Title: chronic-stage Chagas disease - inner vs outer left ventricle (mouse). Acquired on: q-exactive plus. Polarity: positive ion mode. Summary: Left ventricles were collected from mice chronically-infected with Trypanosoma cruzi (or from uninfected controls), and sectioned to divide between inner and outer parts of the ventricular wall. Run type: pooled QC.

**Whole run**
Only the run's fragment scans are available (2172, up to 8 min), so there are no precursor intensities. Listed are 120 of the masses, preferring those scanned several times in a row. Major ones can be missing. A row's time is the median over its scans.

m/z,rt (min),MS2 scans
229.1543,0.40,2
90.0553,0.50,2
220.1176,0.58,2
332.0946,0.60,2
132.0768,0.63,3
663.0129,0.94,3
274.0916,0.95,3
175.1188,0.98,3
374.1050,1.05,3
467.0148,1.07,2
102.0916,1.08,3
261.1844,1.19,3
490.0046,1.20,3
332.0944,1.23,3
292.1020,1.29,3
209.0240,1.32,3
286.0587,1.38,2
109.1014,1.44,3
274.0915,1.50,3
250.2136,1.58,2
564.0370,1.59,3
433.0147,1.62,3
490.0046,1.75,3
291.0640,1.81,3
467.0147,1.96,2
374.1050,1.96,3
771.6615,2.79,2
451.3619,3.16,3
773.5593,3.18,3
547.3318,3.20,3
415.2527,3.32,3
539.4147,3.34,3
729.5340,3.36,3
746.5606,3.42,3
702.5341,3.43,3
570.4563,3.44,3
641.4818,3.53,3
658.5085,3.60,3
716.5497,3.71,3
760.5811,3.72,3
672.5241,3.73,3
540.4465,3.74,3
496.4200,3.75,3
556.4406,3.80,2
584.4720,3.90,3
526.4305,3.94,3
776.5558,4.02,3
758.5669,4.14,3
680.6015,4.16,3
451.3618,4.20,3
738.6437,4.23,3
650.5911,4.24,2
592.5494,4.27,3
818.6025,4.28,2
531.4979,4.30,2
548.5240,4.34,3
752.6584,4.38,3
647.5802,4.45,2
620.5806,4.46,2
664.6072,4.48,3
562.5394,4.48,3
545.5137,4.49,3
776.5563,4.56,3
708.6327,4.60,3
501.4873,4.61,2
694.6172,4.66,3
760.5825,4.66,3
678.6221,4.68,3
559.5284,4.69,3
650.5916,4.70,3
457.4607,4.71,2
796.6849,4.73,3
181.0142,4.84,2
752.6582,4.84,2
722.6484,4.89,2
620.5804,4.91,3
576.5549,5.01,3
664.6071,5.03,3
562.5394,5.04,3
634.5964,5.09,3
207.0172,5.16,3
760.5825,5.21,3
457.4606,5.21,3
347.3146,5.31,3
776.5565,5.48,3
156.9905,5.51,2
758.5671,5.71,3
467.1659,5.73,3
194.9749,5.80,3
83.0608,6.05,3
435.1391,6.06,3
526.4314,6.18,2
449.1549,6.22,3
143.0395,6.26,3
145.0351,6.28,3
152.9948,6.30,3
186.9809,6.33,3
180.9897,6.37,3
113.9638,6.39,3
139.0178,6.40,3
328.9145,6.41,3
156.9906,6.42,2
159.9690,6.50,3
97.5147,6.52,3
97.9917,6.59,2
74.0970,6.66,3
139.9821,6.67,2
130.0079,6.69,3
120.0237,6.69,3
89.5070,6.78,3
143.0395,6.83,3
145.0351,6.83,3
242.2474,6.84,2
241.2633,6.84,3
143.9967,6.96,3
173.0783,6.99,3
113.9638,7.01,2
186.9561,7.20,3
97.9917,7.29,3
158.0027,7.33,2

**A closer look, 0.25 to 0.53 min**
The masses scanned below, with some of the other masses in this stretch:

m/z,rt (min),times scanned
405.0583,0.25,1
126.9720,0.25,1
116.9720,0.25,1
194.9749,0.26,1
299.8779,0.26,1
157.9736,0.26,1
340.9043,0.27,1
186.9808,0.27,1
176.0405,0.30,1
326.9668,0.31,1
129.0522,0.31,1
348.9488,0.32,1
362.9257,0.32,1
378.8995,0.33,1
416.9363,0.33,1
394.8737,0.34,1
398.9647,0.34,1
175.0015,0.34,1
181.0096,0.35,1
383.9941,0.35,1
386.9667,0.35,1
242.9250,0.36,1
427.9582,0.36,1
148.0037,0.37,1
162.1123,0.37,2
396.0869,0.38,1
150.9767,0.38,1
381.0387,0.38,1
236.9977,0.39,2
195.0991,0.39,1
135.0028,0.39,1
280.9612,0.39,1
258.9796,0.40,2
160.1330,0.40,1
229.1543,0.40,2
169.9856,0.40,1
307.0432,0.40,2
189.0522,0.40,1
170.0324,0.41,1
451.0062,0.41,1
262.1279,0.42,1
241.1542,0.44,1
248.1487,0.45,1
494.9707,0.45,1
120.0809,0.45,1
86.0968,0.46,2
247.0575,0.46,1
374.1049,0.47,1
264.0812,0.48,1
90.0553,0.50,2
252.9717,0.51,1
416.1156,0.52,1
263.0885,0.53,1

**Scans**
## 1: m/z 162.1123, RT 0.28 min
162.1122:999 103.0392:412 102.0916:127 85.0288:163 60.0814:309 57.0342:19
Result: Composition C7H16NO3+; not identified further. Estimated probability 1.00.
Annotated peaks: 162.1122 = precursor; 103.0392 = C4H7O3+ (loss of C3H9N); 102.0916 = C5H12NO+ (loss of C2H4O2); 85.0288 = C4H5O2+; 60.0814 = C3H10N+; 57.0342 = C3H5O+

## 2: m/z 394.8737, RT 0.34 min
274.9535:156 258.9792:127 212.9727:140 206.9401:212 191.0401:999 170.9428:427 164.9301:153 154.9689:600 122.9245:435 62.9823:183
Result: Reads as inorganic or metal-containing ion. Estimated probability 0.80.

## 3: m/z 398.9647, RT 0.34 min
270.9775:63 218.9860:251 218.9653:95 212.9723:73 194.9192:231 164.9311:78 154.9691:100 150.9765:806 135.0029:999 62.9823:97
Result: Reads as inorganic or metal-containing ion. Estimated probability 0.65.

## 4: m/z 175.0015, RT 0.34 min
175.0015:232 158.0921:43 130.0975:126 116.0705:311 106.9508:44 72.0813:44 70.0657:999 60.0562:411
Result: No annotation.

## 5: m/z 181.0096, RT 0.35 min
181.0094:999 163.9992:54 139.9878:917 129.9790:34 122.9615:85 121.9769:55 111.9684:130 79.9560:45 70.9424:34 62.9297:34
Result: Reads as inorganic or metal-containing ion. Estimated probability 0.65.

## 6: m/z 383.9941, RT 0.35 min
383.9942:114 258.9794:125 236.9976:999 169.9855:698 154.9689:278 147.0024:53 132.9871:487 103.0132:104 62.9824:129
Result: Reads as inorganic or metal-containing ion. Estimated probability 0.80.

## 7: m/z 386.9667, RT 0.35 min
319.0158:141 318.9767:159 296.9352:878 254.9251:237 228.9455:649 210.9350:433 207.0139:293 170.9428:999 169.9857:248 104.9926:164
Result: Reads as inorganic or metal-containing ion. Estimated probability 0.65.

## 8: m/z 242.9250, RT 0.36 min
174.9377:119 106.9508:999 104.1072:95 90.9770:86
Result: Reads as inorganic or metal-containing ion. Estimated probability 0.80.

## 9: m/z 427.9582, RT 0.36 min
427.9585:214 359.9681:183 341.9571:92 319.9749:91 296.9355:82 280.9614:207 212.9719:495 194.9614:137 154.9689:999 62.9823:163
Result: Reads as inorganic or metal-containing ion. Estimated probability 0.65.

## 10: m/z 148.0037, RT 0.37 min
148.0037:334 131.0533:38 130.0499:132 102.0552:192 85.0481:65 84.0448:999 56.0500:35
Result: Composition C2H7NNaO3S+; not identified further. Another ion of the same compound would help confirm this. Some main peaks are unassigned, so the spectrum may be mixed.

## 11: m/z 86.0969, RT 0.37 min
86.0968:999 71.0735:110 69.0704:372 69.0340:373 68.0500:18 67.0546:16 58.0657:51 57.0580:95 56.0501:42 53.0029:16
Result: Mass differences fit NH3 to 69.0704, C2H4 to 58.0657. Low-mass fragments fit 69.0704 C5H9+, 58.0657 C3H8N+, 56.0501 C3H6N+.

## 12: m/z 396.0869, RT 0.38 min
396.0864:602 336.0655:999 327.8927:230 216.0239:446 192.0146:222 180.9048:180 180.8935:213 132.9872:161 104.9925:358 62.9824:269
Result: Mass differences fit C6H12O6 to 216.0239.

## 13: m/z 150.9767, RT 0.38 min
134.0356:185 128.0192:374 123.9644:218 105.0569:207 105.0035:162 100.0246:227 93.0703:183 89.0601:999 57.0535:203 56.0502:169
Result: Not annotated.

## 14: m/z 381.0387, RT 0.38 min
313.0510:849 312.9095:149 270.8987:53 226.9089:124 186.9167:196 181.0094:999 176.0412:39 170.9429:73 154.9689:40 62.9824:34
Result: Reads as inorganic or metal-containing ion. Estimated probability 0.65.

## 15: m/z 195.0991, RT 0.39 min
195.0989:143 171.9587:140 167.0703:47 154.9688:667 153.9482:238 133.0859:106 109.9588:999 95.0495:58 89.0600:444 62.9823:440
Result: Low-mass fragments fit 89.0600 C4H9O2+.

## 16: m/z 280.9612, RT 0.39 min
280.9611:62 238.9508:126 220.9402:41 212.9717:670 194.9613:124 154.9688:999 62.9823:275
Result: Reads as inorganic or metal-containing ion. Estimated probability 0.80.

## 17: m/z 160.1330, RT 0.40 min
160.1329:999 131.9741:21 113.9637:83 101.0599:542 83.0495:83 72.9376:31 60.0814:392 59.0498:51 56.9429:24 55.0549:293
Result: Composition C8H18NO2+; not identified further. Estimated probability 1.00.
Annotated peaks: 160.1329 = precursor; 101.0599 = C5H9O2+ (loss of C3H9N); 83.0495 = C5H7O+; 60.0814 = C3H10N+; 59.0498 = C3H7O+; 55.0549 = C4H7+

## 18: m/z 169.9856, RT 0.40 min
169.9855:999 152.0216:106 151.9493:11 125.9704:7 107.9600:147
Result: Reads as inorganic or metal-containing ion. Estimated probability 0.65.

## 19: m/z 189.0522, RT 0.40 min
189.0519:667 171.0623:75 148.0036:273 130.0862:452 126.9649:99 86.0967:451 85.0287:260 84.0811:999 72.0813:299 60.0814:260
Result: Low-mass fragments fit 85.0287 C4H5O2+, 84.0811 C5H10N+, 72.0813 C4H10N+.

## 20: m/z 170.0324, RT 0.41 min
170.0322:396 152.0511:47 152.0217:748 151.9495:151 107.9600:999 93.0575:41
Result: Likely Creatine, CN(CC(=O)O)C(=N)N (C4H9N3O2, [M+K]+). Another ion of the same compound would help confirm this. Estimated probability 0.83.
Annotated peaks: 170.0322 = precursor; 152.0217 = C4H7KN3O+ (loss of H2O)

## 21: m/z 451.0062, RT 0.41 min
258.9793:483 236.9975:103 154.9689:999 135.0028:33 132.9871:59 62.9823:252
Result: Reads as inorganic or metal-containing ion. Estimated probability 0.80.

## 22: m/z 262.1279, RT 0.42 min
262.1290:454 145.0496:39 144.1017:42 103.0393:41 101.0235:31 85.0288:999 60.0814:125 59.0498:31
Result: C11H19NO6, seen as [M+H]+: CAR 4:1;O2.
Annotated peaks: 262.1290 = precursor; 144.1017 = C7H14NO2+; 103.0393 = C4H7O3+; 101.0235 = C4H5O3+; 85.0288 = C4H5O2+; 60.0814 = C3H10N+

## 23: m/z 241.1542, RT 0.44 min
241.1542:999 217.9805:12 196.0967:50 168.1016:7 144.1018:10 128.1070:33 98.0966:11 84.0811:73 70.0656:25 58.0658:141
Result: Composition C12H21N2O3+; not identified further. Estimated probability 1.00.
Annotated peaks: 241.1542 = precursor; 196.0967 = C10H14NO3+ (loss of C2H7N); 168.1016 = C9H14NO2+ (loss of C3H7NO); 144.1018 = C7H14NO2+ (loss of C5H7NO); 128.1070 = C7H14NO+; 98.0966 = C6H12N+; 84.0811 = C5H10N+; 70.0656 = C4H8N+; 58.0658 = C3H8N+

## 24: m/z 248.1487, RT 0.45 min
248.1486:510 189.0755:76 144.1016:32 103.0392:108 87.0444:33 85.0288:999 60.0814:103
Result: Lipid CAR 4:0;O (C11H21NO5, [M+H]+), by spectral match.
Annotated peaks: 248.1486 = precursor; 189.0755 = C8H13O5+ (loss of C3H9N); 144.1016 = C7H14NO2+; 103.0392 = C4H7O3+; 85.0288 = C4H5O2+; 60.0814 = C3H10N+

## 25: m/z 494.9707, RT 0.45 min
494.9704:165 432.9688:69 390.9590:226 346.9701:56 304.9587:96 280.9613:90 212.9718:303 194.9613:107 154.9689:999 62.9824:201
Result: Reads as inorganic or metal-containing ion. Estimated probability 0.80.

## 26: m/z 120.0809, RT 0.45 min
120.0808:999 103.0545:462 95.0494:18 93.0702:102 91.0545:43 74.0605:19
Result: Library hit: Phenylethanolamine; C8H11NO; [M+H-H2O]+; C(O)(CN)c1ccccc1.
Annotated peaks: 120.0808 = precursor; 103.0545 = C8H7+ (loss of NH3); 93.0702 = C7H9+ (loss of HCN); 91.0545 = C7H7+ benzyl/tropylium

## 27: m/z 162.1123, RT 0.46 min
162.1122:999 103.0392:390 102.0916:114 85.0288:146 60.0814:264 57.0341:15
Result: Composition C7H16NO3+; not identified further. Estimated probability 1.00.
Annotated peaks: 162.1122 = precursor; 103.0392 = C4H7O3+ (loss of C3H9N); 102.0916 = C5H12NO+ (loss of C2H4O2); 85.0288 = C4H5O2+; 60.0814 = C3H10N+

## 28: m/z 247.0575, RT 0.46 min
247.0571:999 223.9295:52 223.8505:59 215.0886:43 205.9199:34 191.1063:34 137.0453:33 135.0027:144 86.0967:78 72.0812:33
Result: Low-mass fragments fit 86.0967 C5H12N+.

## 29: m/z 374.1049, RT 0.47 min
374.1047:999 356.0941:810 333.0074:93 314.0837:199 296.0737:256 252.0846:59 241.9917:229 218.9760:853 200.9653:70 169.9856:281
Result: Ion C13H21NNaO10+, likely [M+Na]+ of C13H21NO10; structure open. Estimated probability 1.00.
Candidates for C13H21NO10 [M+Na]+, with the chance of each: N-Acetyl-9-O-acetylneuraminic acid, CC(=O)NC1C(O)CC(O)(C(=O)O)OC1C(O)C(O)COC(C)=O 0.11; 7-O-Acetyl-N-acetylneuraminic acid, CC(=O)NC1C(O)CC(O)(C(=O)O)OC1C(OC(C)=O)C(O)CO 0.11; CC(=O)NC1C(OC(C)=O)CC(O)(C(=O)O)OC1C(O)C(O)CO 0.09; not listed 0.69
Annotated peaks: 374.1047 = precursor; 356.0941 = C13H19NNaO9+ (loss of H2O); 314.0837 = C11H17NNaO8+ (loss of C2H4O2); 296.0737 = C11H15NNaO7+ (loss of C2H6O3); 252.0846 = C10H15NNaO5+; 241.9917 = C6H5NNaO8+; 200.9653 = C4H2NaO8+

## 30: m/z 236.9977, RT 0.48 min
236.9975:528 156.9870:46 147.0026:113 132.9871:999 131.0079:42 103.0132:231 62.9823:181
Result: Formula candidates: C7H10O5PS+, score 0.38; C8H10ClO4S+, score 0.12.

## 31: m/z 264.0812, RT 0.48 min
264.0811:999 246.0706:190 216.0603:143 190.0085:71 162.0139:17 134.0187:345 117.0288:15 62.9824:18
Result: Mass differences fit H2O to 246.0706. Formula candidates: C10H19NO3PS+, score 0.18.

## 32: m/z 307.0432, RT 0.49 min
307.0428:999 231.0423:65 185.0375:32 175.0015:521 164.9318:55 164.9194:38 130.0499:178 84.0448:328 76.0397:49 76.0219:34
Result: Mass differences fit C5H8O4 to 175.0015. Low-mass fragments fit 130.0499 C5H8NO3+, 84.0448 C4H6NO+, 76.0397 C2H6NO2+. Formula candidates: C8H12N4O7P+, score 0.25.

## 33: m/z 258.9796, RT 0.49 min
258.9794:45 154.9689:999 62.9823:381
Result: Reads as inorganic or metal-containing ion. Estimated probability 0.80.

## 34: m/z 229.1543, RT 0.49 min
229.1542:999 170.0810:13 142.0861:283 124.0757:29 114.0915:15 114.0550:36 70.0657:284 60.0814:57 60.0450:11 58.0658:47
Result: Likely Tmap, CC(C(=O)N1CCCC1C(=O)[O-])[N+](C)(C)C (C11H21N2O3, [M]+). Estimated probability 0.70. Class: Carboxylic acids and derivatives.
Candidates for C11H20N2O3 [M]+, with the chance of each: Tmap, CC(C(=O)N1CCCC1C(=O)[O-])[N+](C)(C)C 0.70; not listed 0.30
Annotated peaks: 229.1542 = precursor; 170.0810 = C8H12NO3+ (loss of C3H9N); 142.0861 = C7H12NO2+ (loss of C4H9NO); 124.0757 = C7H10NO+; 114.0915 = C6H12NO+; 114.0550 = C5H8NO2+; 70.0657 = C4H8N+ pyrrolinium (proline/pyrrolidine immonium); 60.0814 = C3H10N+ protonated trimethylamine; 58.0658 = C3H8N+

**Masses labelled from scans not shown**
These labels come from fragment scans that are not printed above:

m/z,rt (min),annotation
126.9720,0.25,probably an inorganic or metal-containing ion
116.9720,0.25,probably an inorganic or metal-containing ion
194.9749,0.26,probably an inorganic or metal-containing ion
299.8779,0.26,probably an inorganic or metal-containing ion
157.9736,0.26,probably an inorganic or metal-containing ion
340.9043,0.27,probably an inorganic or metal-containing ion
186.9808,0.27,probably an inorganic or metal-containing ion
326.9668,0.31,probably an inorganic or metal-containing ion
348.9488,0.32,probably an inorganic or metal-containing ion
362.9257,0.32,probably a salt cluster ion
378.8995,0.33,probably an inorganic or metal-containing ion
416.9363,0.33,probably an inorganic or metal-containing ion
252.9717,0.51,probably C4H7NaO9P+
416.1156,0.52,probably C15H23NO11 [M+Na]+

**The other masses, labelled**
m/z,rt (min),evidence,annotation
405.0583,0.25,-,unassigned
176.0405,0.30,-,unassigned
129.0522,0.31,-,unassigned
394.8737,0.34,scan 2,probably an inorganic or metal-containing ion
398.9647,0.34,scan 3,probably an inorganic or metal-containing ion
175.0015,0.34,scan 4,unassigned
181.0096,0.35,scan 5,probably an inorganic or metal-containing ion
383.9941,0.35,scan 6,probably an inorganic or metal-containing ion
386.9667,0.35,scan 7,probably an inorganic or metal-containing ion
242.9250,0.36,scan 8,probably an inorganic or metal-containing ion
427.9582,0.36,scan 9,probably an inorganic or metal-containing ion
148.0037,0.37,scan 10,probably C2H7NNaO3S+ (the spectrum may be mixed)
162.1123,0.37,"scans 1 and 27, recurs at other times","C7H16NO3+ (perhaps background, or a peak's tail)"
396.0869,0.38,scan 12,unassigned
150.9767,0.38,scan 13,unassigned
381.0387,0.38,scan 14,probably an inorganic or metal-containing ion
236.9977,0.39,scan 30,unassigned
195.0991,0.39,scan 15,unassigned
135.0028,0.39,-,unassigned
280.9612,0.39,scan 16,probably an inorganic or metal-containing ion
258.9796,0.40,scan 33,probably an inorganic or metal-containing ion
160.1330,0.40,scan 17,C8H18NO2+
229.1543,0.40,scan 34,"likely Tmap, C11H21N2O3 [M]+"
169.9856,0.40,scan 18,probably an inorganic or metal-containing ion
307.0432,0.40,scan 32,unassigned
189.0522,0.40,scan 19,unassigned
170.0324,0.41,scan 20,"likely Creatine, C4H9N3O2 [M+K]+"
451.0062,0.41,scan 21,probably an inorganic or metal-containing ion
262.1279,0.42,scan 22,"putatively CAR 4:1;O2, C11H19NO6 [M+H]+"
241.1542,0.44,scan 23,C12H21N2O3+
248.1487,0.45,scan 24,"putatively CAR 4:0;O, C11H21NO5 [M+H]+"
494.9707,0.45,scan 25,probably an inorganic or metal-containing ion
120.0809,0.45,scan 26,"putatively Phenylethanolamine, C8H11NO [M+H-H2O]+"
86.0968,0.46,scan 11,unassigned
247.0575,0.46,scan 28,unassigned
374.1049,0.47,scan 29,probably C13H21NO10 [M+Na]+
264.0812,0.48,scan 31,unassigned
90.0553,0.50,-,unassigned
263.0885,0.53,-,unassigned